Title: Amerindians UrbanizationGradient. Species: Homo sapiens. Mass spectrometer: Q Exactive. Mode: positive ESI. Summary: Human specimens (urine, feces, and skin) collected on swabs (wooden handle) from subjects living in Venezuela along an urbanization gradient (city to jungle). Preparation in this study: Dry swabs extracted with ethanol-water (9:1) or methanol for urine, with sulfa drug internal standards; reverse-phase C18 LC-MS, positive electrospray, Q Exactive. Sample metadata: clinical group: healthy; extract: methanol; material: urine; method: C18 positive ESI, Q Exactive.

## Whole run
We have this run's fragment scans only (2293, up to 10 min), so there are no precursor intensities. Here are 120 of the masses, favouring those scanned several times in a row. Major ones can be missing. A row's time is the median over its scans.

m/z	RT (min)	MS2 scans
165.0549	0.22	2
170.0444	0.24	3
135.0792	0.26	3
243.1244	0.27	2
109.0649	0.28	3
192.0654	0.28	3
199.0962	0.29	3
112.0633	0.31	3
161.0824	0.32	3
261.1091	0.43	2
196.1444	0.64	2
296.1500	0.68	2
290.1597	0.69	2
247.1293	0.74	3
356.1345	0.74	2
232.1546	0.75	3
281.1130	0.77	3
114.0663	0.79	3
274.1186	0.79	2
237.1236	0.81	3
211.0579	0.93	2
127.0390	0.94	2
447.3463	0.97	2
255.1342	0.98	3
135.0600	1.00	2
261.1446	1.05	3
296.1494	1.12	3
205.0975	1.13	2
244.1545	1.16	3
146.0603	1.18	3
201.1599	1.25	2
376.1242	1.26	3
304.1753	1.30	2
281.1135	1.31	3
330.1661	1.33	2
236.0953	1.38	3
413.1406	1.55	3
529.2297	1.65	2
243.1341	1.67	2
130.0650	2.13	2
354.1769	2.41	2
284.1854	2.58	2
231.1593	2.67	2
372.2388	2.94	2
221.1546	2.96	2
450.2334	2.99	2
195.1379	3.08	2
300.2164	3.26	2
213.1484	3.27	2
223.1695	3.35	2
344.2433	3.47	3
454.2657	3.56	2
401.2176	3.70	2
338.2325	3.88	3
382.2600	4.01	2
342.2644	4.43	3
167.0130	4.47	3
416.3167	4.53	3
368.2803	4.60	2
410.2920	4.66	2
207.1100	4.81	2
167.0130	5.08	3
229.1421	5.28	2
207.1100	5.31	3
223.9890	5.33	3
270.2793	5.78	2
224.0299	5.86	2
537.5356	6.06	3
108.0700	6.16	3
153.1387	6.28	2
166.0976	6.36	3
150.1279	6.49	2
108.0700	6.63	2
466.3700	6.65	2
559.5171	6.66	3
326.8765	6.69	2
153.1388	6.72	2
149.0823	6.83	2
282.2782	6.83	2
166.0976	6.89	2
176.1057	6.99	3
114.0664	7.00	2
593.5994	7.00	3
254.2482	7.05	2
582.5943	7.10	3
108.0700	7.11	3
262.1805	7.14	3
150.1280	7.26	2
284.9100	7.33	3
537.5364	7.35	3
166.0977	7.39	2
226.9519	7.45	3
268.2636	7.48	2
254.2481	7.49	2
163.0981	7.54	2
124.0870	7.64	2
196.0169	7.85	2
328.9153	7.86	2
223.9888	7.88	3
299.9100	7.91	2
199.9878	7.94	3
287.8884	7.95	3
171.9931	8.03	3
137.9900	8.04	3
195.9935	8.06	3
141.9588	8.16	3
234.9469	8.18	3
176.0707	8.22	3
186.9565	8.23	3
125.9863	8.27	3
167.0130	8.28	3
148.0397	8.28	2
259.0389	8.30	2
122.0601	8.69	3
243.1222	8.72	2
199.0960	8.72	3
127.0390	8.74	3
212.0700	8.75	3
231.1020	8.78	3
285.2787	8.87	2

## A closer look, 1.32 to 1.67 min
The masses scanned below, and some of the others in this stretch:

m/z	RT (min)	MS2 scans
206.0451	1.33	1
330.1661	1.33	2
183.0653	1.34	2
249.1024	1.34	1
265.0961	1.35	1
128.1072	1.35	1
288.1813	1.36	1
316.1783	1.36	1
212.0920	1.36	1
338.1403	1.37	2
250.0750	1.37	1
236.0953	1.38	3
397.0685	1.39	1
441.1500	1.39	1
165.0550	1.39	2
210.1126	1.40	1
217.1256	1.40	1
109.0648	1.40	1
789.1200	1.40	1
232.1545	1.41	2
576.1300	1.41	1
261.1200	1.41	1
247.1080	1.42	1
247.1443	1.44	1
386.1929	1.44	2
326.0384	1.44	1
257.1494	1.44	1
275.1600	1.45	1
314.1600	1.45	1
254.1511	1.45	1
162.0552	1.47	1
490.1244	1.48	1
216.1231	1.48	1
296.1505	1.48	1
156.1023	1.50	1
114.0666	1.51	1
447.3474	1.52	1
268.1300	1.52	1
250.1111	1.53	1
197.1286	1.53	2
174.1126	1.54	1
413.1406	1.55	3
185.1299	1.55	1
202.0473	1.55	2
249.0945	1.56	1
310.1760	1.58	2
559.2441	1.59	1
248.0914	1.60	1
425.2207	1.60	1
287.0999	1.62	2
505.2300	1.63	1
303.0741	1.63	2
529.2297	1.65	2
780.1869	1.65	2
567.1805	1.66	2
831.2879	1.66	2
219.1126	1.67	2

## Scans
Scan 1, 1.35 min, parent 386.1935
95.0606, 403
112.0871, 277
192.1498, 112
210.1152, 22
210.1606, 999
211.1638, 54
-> C17H28N3O7+; most likely C17H27N3O7 as [M+H]+. No structure assigned. Confidence 0.80. Class: Organooxygen compounds.
Fragment ions: 95.0606 C5H7N2+; 112.0871 C5H10N3+; 192.1498 C11H18N3+ (loss of C6H10O7); 210.1606 C11H20N3O+ (loss of C6H8O6)
Possible structures for C17H27N3O7 [M+H]+ (probability): 0.21 CCCCCC(=O)NCCc1cncn1C1OC(C(=O)O)C(O)C(O)C1O (in silico); 0.79 none of these

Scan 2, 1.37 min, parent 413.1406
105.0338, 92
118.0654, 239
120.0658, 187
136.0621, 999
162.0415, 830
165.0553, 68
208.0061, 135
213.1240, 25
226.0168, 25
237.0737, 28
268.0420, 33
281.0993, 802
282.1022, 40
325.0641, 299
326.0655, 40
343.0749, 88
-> Level 3: C15H20N6O8 | [M+H]+ | N6-Threonylcarbamoyladenosine or isomer | CC(O)C(NC(=O)Nc1ncnc2c1ncn2C1OC(CO)C(O)C1O)C(=O)O. Compound class: Purine nucleosides.
Fragment ions: 120.0658 C4H10NO3+; 136.0621 C5H6N5+; 162.0415 C6H4N5O+; 281.0993 C10H13N6O4+ (loss of C5H8O4)

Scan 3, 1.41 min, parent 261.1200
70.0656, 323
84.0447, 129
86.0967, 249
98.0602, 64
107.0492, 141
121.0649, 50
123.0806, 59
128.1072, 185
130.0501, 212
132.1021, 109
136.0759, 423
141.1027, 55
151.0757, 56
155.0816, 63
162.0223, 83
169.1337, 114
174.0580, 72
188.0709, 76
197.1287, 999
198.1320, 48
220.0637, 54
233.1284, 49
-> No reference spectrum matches. No formula scored well. Fragments with one fitting formula: 141.1027 C7H13N2O+, 136.0759 C8H10NO+, 130.0501 C5H8NO3+, 128.1072 C7H14NO+, 98.0602 C5H8NO+, 86.0967 C5H12N+, 84.0447 C4H6NO+, 70.0656 C4H8N+. Often a marker: 136.0759 (tyrosine immonium), 86.0967 (leucine or isoleucine immonium), 70.0656 (proline immonium); isomers are possible.

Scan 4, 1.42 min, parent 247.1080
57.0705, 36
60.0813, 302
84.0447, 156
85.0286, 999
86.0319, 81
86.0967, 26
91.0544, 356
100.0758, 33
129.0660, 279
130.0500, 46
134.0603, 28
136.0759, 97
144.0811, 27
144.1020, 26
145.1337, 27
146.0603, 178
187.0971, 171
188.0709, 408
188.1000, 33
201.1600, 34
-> C13H15N2O3+; most likely C13H14N2O3 as [M+H]+. No structure assigned. Confidence 0.74.
Fragment ions: 60.0813 C3H10N+ (loss of C10H5NO3); 84.0447 C4H6NO+ (loss of C9H9NO2); 85.0286 C4H5O2+ (loss of C9H10N2O); 91.0544 C7H7+ (loss of C6H8N2O3); 129.0660 C5H9N2O2+ (loss of C8H6O); 130.0500 C5H8NO3+ (loss of C8H7N); 136.0759 C8H10NO+ (loss of C5H5NO2); 146.0603 C9H8NO+ (loss of C4H7NO2); 188.0709 C11H10NO2+ (loss of C2H5NO)
Possible structures (probability): 0.48 Antineoplaston A10, O=C1CCC(NC(=O)Cc2ccccc2)C(=O)N1 as [M+H]+; 0.26 Phenylacetylglutamine, NC(=O)CCC(NC(=O)Cc1ccccc1)C(=O)O as [M+H-H2O]+; 0.26 none of these

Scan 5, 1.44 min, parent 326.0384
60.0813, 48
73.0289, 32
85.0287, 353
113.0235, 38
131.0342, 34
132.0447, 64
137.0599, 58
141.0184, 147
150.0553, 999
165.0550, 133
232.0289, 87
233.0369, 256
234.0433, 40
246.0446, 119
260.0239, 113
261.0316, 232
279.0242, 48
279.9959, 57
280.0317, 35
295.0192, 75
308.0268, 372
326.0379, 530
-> [M+H]+ of C11H11N5O3S2, probably Urothion, CSc1c(C(O)CO)sc2nc3nc(N)[nH]c(=O)c3nc12. Confidence 0.76.
Fragment ions: 85.0287 C4H5O2+; 132.0447 C8H6NO+ (loss of C3H6N4O2S2); 137.0599 C8H9O2+ (loss of C3H3N5OS2); 150.0553 C8H8NO2+ (loss of C3H4N4OS2); 232.0289 C9H6N5OS+ (loss of C2H6O2S); 233.0369 C9H7N5OS+•; 246.0446 C10H8N5OS+ (loss of CH4O2S); 260.0239 C10H6N5O2S+; 261.0316 C10H7N5O2S+•; 279.9959 C9H6N5O2S2+ (loss of C2H6O); 308.0268 C11H10N5O2S2+ (loss of H2O); 326.0379 precursor
Possible structures for C11H11N5O3S2 [M+H]+ (probability): 0.76 Urothion, CSc1c(C(O)CO)sc2nc3nc(N)[nH]c(=O)c3nc12; 0.24 none of these

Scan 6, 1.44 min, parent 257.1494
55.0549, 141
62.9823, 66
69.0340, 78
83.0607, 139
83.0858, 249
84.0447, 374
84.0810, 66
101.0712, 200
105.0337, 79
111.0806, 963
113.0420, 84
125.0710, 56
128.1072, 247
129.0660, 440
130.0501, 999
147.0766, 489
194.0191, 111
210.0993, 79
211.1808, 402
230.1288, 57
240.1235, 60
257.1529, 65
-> Ion formula C12H21N2O4+; adduct and structure open. Confidence 1.00. Class: Carboxylic acids and derivatives.
Fragment ions: 55.0549 C4H7+; 69.0340 C4H5O+ (loss of C8H16N2O3); 83.0607 C4H7N2+ (loss of C8H14O4); 83.0858 C6H11+ (loss of C6H10N2O4); 84.0447 C4H6NO+ (loss of C8H15NO3); 84.0810 C5H10N+ (loss of C7H11NO4); 101.0712 C4H9N2O+ (loss of C8H12O3); 105.0337 C7H5O+; 111.0806 C7H11O+ (loss of C5H10N2O3); 125.0710 C6H9N2O+ (loss of C6H12O3); 128.1072 C7H14NO+ (loss of C5H7NO3); 129.0660 C5H9N2O2+ (loss of C7H12O2); 130.0501 C5H8NO3+ (loss of C7H13NO); 147.0766 C5H11N2O3+ (loss of C7H10O); 240.1235 C12H18NO4+ (loss of NH3); 257.1529 precursor

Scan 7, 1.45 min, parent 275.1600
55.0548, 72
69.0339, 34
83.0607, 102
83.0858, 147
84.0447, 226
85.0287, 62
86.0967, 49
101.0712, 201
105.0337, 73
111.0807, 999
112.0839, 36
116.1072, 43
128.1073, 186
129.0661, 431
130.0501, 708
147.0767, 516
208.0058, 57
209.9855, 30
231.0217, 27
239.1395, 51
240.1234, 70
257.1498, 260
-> C12H23N2O5+; most likely C12H22N2O5 as [M+H]+. No structure assigned. Confidence 0.96. Class: Carboxylic acids and derivatives.
Fragment ions: 55.0548 C4H7+; 83.0607 C4H7N2+ (loss of C8H16O5); 83.0858 C6H11+ (loss of C6H12N2O5); 84.0447 C4H6NO+ (loss of C8H17NO4); 85.0287 C4H5O2+ (loss of C8H18N2O3); 86.0967 C5H12N+ (loss of C7H11NO5); 101.0712 C4H9N2O+ (loss of C8H14O4); 105.0337 C7H5O+; 111.0807 C7H11O+ (loss of C5H12N2O4); 116.1072 C6H14NO+ (loss of C6H9NO4); 128.1073 C7H14NO+ (loss of C5H9NO4); 129.0661 C5H9N2O2+ (loss of C7H14O3); 130.0501 C5H8NO3+ (loss of C7H15NO2); 147.0767 C5H11N2O3+ (loss of C7H12O2); 239.1395 C12H19N2O3+ (loss of 2 H2O); 240.1234 C12H18NO4+ (loss of H2O + NH3); 257.1498 C12H21N2O4+ (loss of H2O)
Possible structures for C12H22N2O5 [M+H]+ (probability): 0.06 N(2)-(3-hydroxy-3-methylhexanoyl)-glutamine, CCCC(C)(O)CC(=O)NC(CCC(N)=O)C(=O)O; 0.04 5-amino-2-(3-hydroxyheptanoylamino)-5-oxopentanoic acid, CCCCC(O)CC(=O)NC(CCC(N)=O)C(=O)O (in silico); 0.90 none of these

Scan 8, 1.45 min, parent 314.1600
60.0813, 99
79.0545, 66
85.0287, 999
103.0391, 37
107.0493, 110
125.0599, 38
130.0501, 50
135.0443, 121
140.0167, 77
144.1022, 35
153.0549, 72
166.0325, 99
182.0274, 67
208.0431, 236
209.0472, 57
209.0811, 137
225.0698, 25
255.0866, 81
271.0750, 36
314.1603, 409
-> Ion formula C15H24NO6+; adduct and structure open. Confidence 1.00. Class: Fatty Acyls.
Fragment ions: 60.0813 C3H10N+; 79.0545 C6H7+; 85.0287 C4H5O2+; 107.0493 C7H7O+; 130.0501 C5H8NO3+ (loss of C10H16O3); 135.0443 C8H7O2+ (loss of C7H17NO4); 153.0549 C8H9O3+ (loss of C7H15NO3); 209.0811 C11H13O4+ (loss of C4H11NO2); 255.0866 C12H15O6+ (loss of C3H9N); 314.1603 precursor

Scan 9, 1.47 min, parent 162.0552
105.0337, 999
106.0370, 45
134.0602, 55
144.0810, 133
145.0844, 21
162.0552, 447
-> Ion formula C9H8NO2+; adduct and structure open. Confidence 0.99.
Fragment ions: 105.0337 C7H5O+ (loss of C2H3NO); 134.0602 C8H8NO+ (loss of CO); 162.0552 precursor

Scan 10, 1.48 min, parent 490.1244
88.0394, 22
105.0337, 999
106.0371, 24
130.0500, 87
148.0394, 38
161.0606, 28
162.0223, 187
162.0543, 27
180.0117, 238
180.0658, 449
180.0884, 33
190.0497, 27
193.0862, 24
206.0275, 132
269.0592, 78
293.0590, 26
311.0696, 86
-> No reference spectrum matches. No formula scored well. Fragments with one fitting formula: 130.0500 C5H8NO3+.

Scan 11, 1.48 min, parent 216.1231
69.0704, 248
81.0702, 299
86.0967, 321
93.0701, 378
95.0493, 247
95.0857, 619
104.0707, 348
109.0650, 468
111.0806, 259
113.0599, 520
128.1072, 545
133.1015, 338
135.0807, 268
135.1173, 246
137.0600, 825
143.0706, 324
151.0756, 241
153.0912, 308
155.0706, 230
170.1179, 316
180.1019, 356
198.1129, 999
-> Ion formula C10H18NO4+; adduct and structure open. Confidence 1.00.
Fragment ions: 69.0704 C5H9+ (loss of C5H9NO4); 81.0702 C6H9+ (loss of C4H9NO4); 86.0967 C5H12N+ (loss of C5H6O4); 93.0701 C7H9+ (loss of C3H9NO4); 95.0493 C6H7O+ (loss of C4H11NO3); 95.0857 C7H11+ (loss of C3H7NO4); 104.0707 C4H10NO2+ (loss of C6H8O2); 109.0650 C7H9O+ (loss of C3H9NO3); 111.0806 C7H11O+ (loss of C3H7NO3); 113.0599 C6H9O2+ (loss of C4H9NO2); 128.1072 C7H14NO+ (loss of C3H4O3); 135.0807 C9H11O+; 137.0600 C8H9O2+; 143.0706 C7H11O3+ (loss of C3H7NO); 151.0756 C9H11O2+; 153.0912 C9H13O2+ (loss of CH5NO2); 155.0706 C8H11O3+ (loss of C2H7NO); 170.1179 C9H16NO2+ (loss of CH2O2); 180.1019 C10H14NO2+ (loss of 2 H2O); 198.1129 C10H16NO3+ (loss of H2O)

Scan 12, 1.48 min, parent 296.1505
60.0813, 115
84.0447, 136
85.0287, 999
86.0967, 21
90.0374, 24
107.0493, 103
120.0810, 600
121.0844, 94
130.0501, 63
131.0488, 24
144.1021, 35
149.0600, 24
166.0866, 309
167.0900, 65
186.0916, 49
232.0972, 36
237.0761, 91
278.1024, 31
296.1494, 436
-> C15H22NO5+; most likely C15H21NO5 as [M+H]+. No structure assigned. Confidence 0.76.
Fragment ions: 60.0813 C3H10N+; 84.0447 C4H6NO+; 85.0287 C4H5O2+; 107.0493 C7H7O+ (loss of C8H15NO4); 120.0810 C8H10N+ (loss of C7H12O5); 130.0501 C5H8NO3+ (loss of C10H14O2); 166.0866 C9H12NO2+ (loss of C6H10O3); 186.0916 C12H12NO+; 237.0761 C12H13O5+ (loss of C3H9N); 296.1494 precursor
Possible structures for C15H21NO5 [M+H]+ (probability): 0.25 4-hydroxyphenylacetoylcarnitine, C[N+](C)(C)CC(CC(=O)[O-])OC(=O)Cc1ccc(O)cc1; 0.03 C[N+](C)(C)CC(CC(=O)[O-])OC(=O)Cc1cccc(O)c1 (in silico); 0.72 none of these

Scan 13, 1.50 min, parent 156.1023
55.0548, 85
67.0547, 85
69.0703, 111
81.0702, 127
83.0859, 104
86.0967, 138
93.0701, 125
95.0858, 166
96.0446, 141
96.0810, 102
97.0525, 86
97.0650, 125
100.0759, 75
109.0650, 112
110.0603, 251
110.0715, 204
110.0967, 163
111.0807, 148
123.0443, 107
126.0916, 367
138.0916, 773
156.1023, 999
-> Ion formula C8H14NO2+; adduct and structure open. Confidence 0.99.
Fragment ions: 55.0548 C4H7+ (loss of C4H7NO2); 67.0547 C5H7+ (loss of C3H7NO2); 69.0703 C5H9+ (loss of C3H5NO2); 81.0702 C6H9+ (loss of C2H5NO2); 83.0859 C6H11+ (loss of C2H3NO2); 86.0967 C5H12N+ (loss of C3H2O2); 93.0701 C7H9+ (loss of CH5NO2); 95.0858 C7H11+ (loss of CH3NO2); 96.0446 C5H6NO+ (loss of C3H8O); 96.0810 C6H10N+ (loss of C2H4O2); 97.0650 C6H9O+ (loss of C2H5NO); 100.0759 C5H10NO+ (loss of C3H4O); 109.0650 C7H9O+ (loss of CH5NO); 110.0603 C6H8NO+ (loss of C2H6O); 110.0967 C7H12N+ (loss of CH2O2); 111.0807 C7H11O+ (loss of CH3NO); 126.0916 C7H12NO+ (loss of CH2O); 138.0916 C8H12NO+ (loss of H2O); 156.1023 precursor

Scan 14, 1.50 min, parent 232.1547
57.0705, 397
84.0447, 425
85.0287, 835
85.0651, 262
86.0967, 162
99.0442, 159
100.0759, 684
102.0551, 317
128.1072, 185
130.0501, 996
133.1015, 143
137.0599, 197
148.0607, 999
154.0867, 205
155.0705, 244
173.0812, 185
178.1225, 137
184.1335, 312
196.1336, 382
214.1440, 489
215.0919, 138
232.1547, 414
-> Ion formula C11H22NO4+; adduct and structure open. Confidence 0.99. Class: Carboxylic acids and derivatives.
Fragment ions: 57.0705 C4H9+ (loss of C7H13NO4); 84.0447 C4H6NO+ (loss of C7H16O3); 85.0287 C4H5O2+ (loss of C7H17NO2); 85.0651 C5H9O+ (loss of C6H13NO3); 86.0967 C5H12N+ (loss of C6H10O4); 99.0442 C5H7O2+ (loss of C6H15NO2); 100.0759 C5H10NO+ (loss of C6H12O3); 102.0551 C4H8NO2+ (loss of C7H14O2); 128.1072 C7H14NO+ (loss of C4H8O3); 130.0501 C5H8NO3+ (loss of C6H14O); 133.1015 C10H13+; 137.0599 C8H9O2+; 148.0607 C5H10NO4+ (loss of C6H12); 154.0867 C8H12NO2+; 155.0705 C8H11O3+; 173.0812 C8H13O4+ (loss of C3H9N); 178.1225 C11H16NO+ (loss of 3 H2O); 184.1335 C10H18NO2+ (loss of CH4O2); 196.1336 C11H18NO2+ (loss of 2 H2O); 214.1440 C11H20NO3+ (loss of H2O); 232.1547 precursor

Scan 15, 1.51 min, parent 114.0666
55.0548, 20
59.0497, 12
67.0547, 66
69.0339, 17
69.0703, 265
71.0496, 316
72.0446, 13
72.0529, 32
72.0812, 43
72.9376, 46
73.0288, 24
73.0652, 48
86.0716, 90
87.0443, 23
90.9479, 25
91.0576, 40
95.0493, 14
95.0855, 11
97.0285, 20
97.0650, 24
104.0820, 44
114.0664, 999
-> Tentative composition C4H8N3O+. This spectrum alone may not be enough to confirm it.

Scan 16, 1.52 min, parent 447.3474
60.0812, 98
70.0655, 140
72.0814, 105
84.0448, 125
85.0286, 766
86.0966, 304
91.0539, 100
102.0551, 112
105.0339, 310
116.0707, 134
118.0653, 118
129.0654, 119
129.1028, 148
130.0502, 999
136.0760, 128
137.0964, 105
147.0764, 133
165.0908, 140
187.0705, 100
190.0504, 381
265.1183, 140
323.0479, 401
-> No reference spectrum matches. No formula scored well. Fragments with one fitting formula: 147.0764 C5H11N2O3+, 137.0964 C9H13O+, 136.0760 C8H10NO+, 130.0502 C5H8NO3+, 129.1028 C6H13N2O+, 129.0654 C5H9N2O2+, 118.0653 C8H8N+, 116.0707 C5H10NO2+, 102.0551 C4H8NO2+, 91.0539 C7H7+, 86.0966 C5H12N+, 85.0286 C4H5O2+, 84.0448 C4H6NO+, 72.0814 C4H10N+, 70.0655 C4H8N+, 60.0812 C3H10N+. Often a marker: 86.0966 (leucine or isoleucine immonium), 85.0286 (the acylcarnitine marker); isomers are possible.

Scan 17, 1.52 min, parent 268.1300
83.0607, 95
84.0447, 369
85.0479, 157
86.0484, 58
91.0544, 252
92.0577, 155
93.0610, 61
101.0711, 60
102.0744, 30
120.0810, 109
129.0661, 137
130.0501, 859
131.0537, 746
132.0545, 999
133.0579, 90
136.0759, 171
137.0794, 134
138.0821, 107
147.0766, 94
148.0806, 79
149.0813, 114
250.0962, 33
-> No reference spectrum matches. No formula scored well. Fragments with one fitting formula: 147.0766 C5H11N2O3+, 130.0501 C5H8NO3+, 129.0661 C5H9N2O2+, 120.0810 C8H10N+, 101.0711 C4H9N2O+, 91.0544 C7H7+, 84.0447 C4H6NO+, 83.0607 C4H7N2+. Often a marker: 91.0544 (benzyl or tropylium), 84.0447 (glutamate or glutamine fragment); isomers are possible.

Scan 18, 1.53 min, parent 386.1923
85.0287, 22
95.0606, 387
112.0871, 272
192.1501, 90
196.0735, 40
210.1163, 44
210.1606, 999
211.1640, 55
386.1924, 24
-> C17H28N3O7+; most likely C17H27N3O7 as [M+H]+. No structure assigned. Confidence 0.80. Class: Organooxygen compounds.
Fragment ions: 95.0606 C5H7N2+; 112.0871 C5H10N3+; 192.1501 C11H18N3+ (loss of C6H10O7); 210.1606 C11H20N3O+ (loss of C6H8O6); 386.1924 precursor
Possible structures for C17H27N3O7 [M+H]+ (probability): 0.21 CCCCCC(=O)NCCc1cncn1C1OC(C(=O)O)C(O)C(O)C1O (in silico); 0.79 none of these

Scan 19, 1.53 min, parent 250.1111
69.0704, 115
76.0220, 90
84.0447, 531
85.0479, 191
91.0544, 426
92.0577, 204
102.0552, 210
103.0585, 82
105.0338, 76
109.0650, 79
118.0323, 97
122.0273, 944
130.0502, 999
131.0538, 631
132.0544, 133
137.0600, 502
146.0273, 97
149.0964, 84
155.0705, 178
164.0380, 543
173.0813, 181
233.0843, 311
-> C10H20NO4S+; most likely C10H19NO4S as [M+H]+. No structure assigned. Confidence 0.97. Class: Carboxylic acids and derivatives.
Fragment ions: 69.0704 C5H9+ (loss of C5H11NO4S); 76.0220 C2H6NS+ (loss of C8H14O4); 84.0447 C4H6NO+ (loss of C6H14O3S); 91.0544 C7H7+; 102.0552 C4H8NO2+ (loss of C6H12O2S); 105.0338 C7H5O+; 109.0650 C7H9O+; 118.0323 C4H8NOS+ (loss of C6H12O3); 122.0273 C3H8NO2S+ (loss of C7H12O2); 130.0502 C5H8NO3+ (loss of C5H12OS); 137.0600 C8H9O2+; 146.0273 C5H8NO2S+ (loss of C5H12O2); 149.0964 C10H13O+; 155.0705 C8H11O3+; 164.0380 C5H10NO3S+ (loss of C5H10O); 173.0813 C8H13O4+ (loss of C2H7NS); 233.0843 C10H17O4S+ (loss of NH3)
Possible structures for C10H19NO4S [M+H]+ (probability): 0.26 N-acetylfelinine*, CC(=O)NC(CSC(C)(C)CCO)C(=O)O; 0.74 none of these

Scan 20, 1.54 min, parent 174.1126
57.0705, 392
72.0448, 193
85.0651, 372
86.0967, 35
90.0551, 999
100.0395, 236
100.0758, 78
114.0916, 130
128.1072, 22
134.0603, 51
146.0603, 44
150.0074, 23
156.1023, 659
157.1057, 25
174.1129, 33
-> Ion formula C8H16NO3+; adduct and structure open. Confidence 1.00. Class: Carboxylic acids and derivatives.
Fragment ions: 57.0705 C4H9+ (loss of C4H7NO3); 72.0448 C3H6NO+ (loss of C5H10O2); 85.0651 C5H9O+ (loss of C3H7NO2); 90.0551 C3H8NO2+ (loss of C5H8O); 100.0395 C4H6NO2+ (loss of C4H10O); 100.0758 C5H10NO+ (loss of C3H6O2); 114.0916 C6H12NO+ (loss of C2H4O2); 156.1023 C8H14NO2+ (loss of H2O); 174.1129 precursor

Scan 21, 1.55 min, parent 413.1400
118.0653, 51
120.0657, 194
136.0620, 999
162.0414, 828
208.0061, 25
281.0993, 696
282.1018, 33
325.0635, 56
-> Putatively N6-Threonylcarbamoyladenosine (C15H20N6O8, [M+H]+): CC(O)C(NC(=O)Nc1ncnc2c1ncn2C1OC(CO)C(O)C1O)C(=O)O. Compound class: Purine nucleosides.
Fragment ions: 120.0657 C4H10NO3+ (piece *NC(C(=O)O)C(C)O); 136.0620 C5H6N5+ protonated adenine; 162.0414 C6H4N5O+; 281.0993 C10H13N6O4+ (piece *n1cnc2c(NC(=O)NC(C(=O)O)C(C)O)ncnc21)

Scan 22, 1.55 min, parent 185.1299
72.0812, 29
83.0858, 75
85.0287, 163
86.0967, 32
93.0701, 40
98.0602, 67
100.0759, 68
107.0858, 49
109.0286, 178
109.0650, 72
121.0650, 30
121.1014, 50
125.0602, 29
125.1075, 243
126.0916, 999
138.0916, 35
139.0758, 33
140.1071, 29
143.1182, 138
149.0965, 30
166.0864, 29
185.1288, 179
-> C9H17N2O2+; most likely C9H16N2O2 as [M+H]+. No structure assigned. Confidence 0.80.
Fragment ions: 83.0858 C6H11+ (loss of C3H6N2O2); 85.0287 C4H5O2+ (loss of C5H12N2); 93.0701 C7H9+ (loss of C2H8N2O2); 98.0602 C5H8NO+ (loss of C4H9NO); 100.0759 C5H10NO+ (loss of C4H7NO); 107.0858 C8H11+ (loss of CH6N2O2); 109.0650 C7H9O+ (loss of C2H8N2O); 125.1075 C7H13N2+ (loss of C2H4O2); 126.0916 C7H12NO+ (loss of C2H5NO); 143.1182 C7H15N2O+ (loss of C2H2O); 185.1288 precursor
Possible structures for C9H16N2O2 [M+H]+ (probability): 0.35 N-[3-(2-oxopyrrolidin-1-yl)propyl]acetamide, CC(=O)NCCCN1CCCC1=O; 0.65 none of these

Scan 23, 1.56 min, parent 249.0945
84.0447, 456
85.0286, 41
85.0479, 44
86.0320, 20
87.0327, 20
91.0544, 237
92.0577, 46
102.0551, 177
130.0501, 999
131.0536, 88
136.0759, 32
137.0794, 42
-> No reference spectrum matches. No formula scored well. Fragments with one fitting formula: 130.0501 C5H8NO3+, 102.0551 C4H8NO2+, 91.0544 C7H7+, 84.0447 C4H6NO+. Often a marker: 91.0544 (benzyl or tropylium), 84.0447 (glutamate or glutamine fragment); isomers are possible.

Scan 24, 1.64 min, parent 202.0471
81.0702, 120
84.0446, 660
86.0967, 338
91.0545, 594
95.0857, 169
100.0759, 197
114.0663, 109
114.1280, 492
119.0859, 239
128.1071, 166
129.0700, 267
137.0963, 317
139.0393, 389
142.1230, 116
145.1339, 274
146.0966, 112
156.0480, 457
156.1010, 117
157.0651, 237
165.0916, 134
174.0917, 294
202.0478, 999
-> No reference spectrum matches. No formula scored well. Fragments with one fitting formula: 139.0393 C7H7O3+, 114.0663 C4H8N3O+, 91.0545 C7H7+, 84.0446 C4H6NO+. Often a marker: 91.0545 (benzyl or tropylium), 84.0446 (glutamate or glutamine fragment); isomers are possible.

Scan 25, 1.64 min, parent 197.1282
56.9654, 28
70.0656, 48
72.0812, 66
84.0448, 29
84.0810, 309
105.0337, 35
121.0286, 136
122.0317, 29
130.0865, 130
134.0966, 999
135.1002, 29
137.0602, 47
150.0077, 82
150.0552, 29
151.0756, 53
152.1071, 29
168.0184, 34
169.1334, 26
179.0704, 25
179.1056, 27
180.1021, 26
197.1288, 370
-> Tentative composition C10H17N2O2+. Confidence 0.90.
Fragment ions: 70.0656 C4H8N+ (loss of C6H9NO2); 72.0812 C4H10N+ (loss of C6H7NO2); 84.0810 C5H10N+ (loss of C5H7NO2); 130.0865 C6H12NO2+ (loss of C4H5N); 134.0966 C9H12N+ (loss of CH5NO2); 137.0602 C8H9O2+ (loss of C2H8N2); 151.0756 C9H11O2+ (loss of CH6N2); 197.1288 precursor
Possible structures (probability): 0.43 alpha-Amino-1H-pyrrole-1-hexanoic acid, NC(CCCCn1cccc1)C(=O)O as [M+H]+; 0.05 Amyclenomycin, NC1C=CC(CCC(N)C(=O)O)C=C1 as [M+H]+; 0.03 N-Methylphenylalanine, CNC(Cc1ccccc1)C(=O)O as [M+NH4]+; 0.49 none of these

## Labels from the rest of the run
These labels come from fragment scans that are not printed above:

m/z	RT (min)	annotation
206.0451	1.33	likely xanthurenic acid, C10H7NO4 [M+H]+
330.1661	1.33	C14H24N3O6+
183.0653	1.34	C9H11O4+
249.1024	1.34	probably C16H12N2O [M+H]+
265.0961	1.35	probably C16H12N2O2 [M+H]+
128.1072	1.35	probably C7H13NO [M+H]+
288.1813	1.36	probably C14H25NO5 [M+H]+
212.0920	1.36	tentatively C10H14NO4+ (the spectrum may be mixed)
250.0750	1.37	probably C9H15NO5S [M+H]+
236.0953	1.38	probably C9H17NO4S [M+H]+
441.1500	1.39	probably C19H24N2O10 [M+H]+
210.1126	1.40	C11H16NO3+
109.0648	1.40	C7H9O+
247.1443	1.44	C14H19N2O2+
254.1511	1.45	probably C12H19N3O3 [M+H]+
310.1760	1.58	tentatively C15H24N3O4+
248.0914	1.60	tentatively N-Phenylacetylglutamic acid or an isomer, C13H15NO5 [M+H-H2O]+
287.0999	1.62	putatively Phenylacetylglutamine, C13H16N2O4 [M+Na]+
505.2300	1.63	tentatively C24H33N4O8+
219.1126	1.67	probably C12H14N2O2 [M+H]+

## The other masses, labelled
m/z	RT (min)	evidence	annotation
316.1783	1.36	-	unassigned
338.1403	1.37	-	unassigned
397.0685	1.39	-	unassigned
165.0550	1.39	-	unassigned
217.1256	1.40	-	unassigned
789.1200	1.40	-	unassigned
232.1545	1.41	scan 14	C11H22NO4+
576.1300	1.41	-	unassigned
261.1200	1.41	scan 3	unassigned
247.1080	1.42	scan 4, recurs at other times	probably C13H14N2O3 [M+H]+ (perhaps background, or a peak's tail)
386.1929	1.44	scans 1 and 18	probably C17H27N3O7 [M+H]+
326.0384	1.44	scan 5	likely Urothion, C11H11N5O3S2 [M+H]+
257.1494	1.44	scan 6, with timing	probably [M+H-H2O]+ of the molecule that gives 275.1600 (C12H22N2O5)
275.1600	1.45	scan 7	probably C12H22N2O5 [M+H]+
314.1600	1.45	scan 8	C15H24NO6+
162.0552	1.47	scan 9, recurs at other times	C9H8NO2+ (perhaps background, or a peak's tail)
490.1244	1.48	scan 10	unassigned
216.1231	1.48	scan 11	C10H18NO4+
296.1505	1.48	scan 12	probably C15H21NO5 [M+H]+
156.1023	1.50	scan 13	C8H14NO2+
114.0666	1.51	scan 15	tentatively C4H8N3O+
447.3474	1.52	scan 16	unassigned
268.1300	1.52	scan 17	unassigned
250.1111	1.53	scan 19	probably C10H19NO4S [M+H]+
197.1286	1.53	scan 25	tentatively C10H17N2O2+
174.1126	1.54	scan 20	C8H16NO3+
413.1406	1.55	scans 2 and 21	putatively N6-Threonylcarbamoyladenosine, C15H20N6O8 [M+H]+
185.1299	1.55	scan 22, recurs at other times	probably C9H16N2O2 [M+H]+ (perhaps background, or a peak's tail)
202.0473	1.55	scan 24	unassigned
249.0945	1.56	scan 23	unassigned
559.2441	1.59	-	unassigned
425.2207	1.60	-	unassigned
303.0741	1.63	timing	probably [M+K]+ of the molecule that gives 287.0999 (putatively Phenylacetylglutamine)
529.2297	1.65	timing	probably [2M+H]+ of the molecule that gives 287.0999 (putatively Phenylacetylglutamine)
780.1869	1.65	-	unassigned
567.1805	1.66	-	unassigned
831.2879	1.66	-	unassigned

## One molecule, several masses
- At 1.45 min, 2 masses probably come from one molecule, C12H22N2O5: 275.1600 [M+H]+ and 257.1494 [M+H-H2O]+.
- At 1.62 min, 3 masses probably come from one molecule, putatively Phenylacetylglutamine (C13H16N2O4): 287.0999 [M+Na]+, 303.0741 [M+K]+ and 529.2297 [2M+H]+.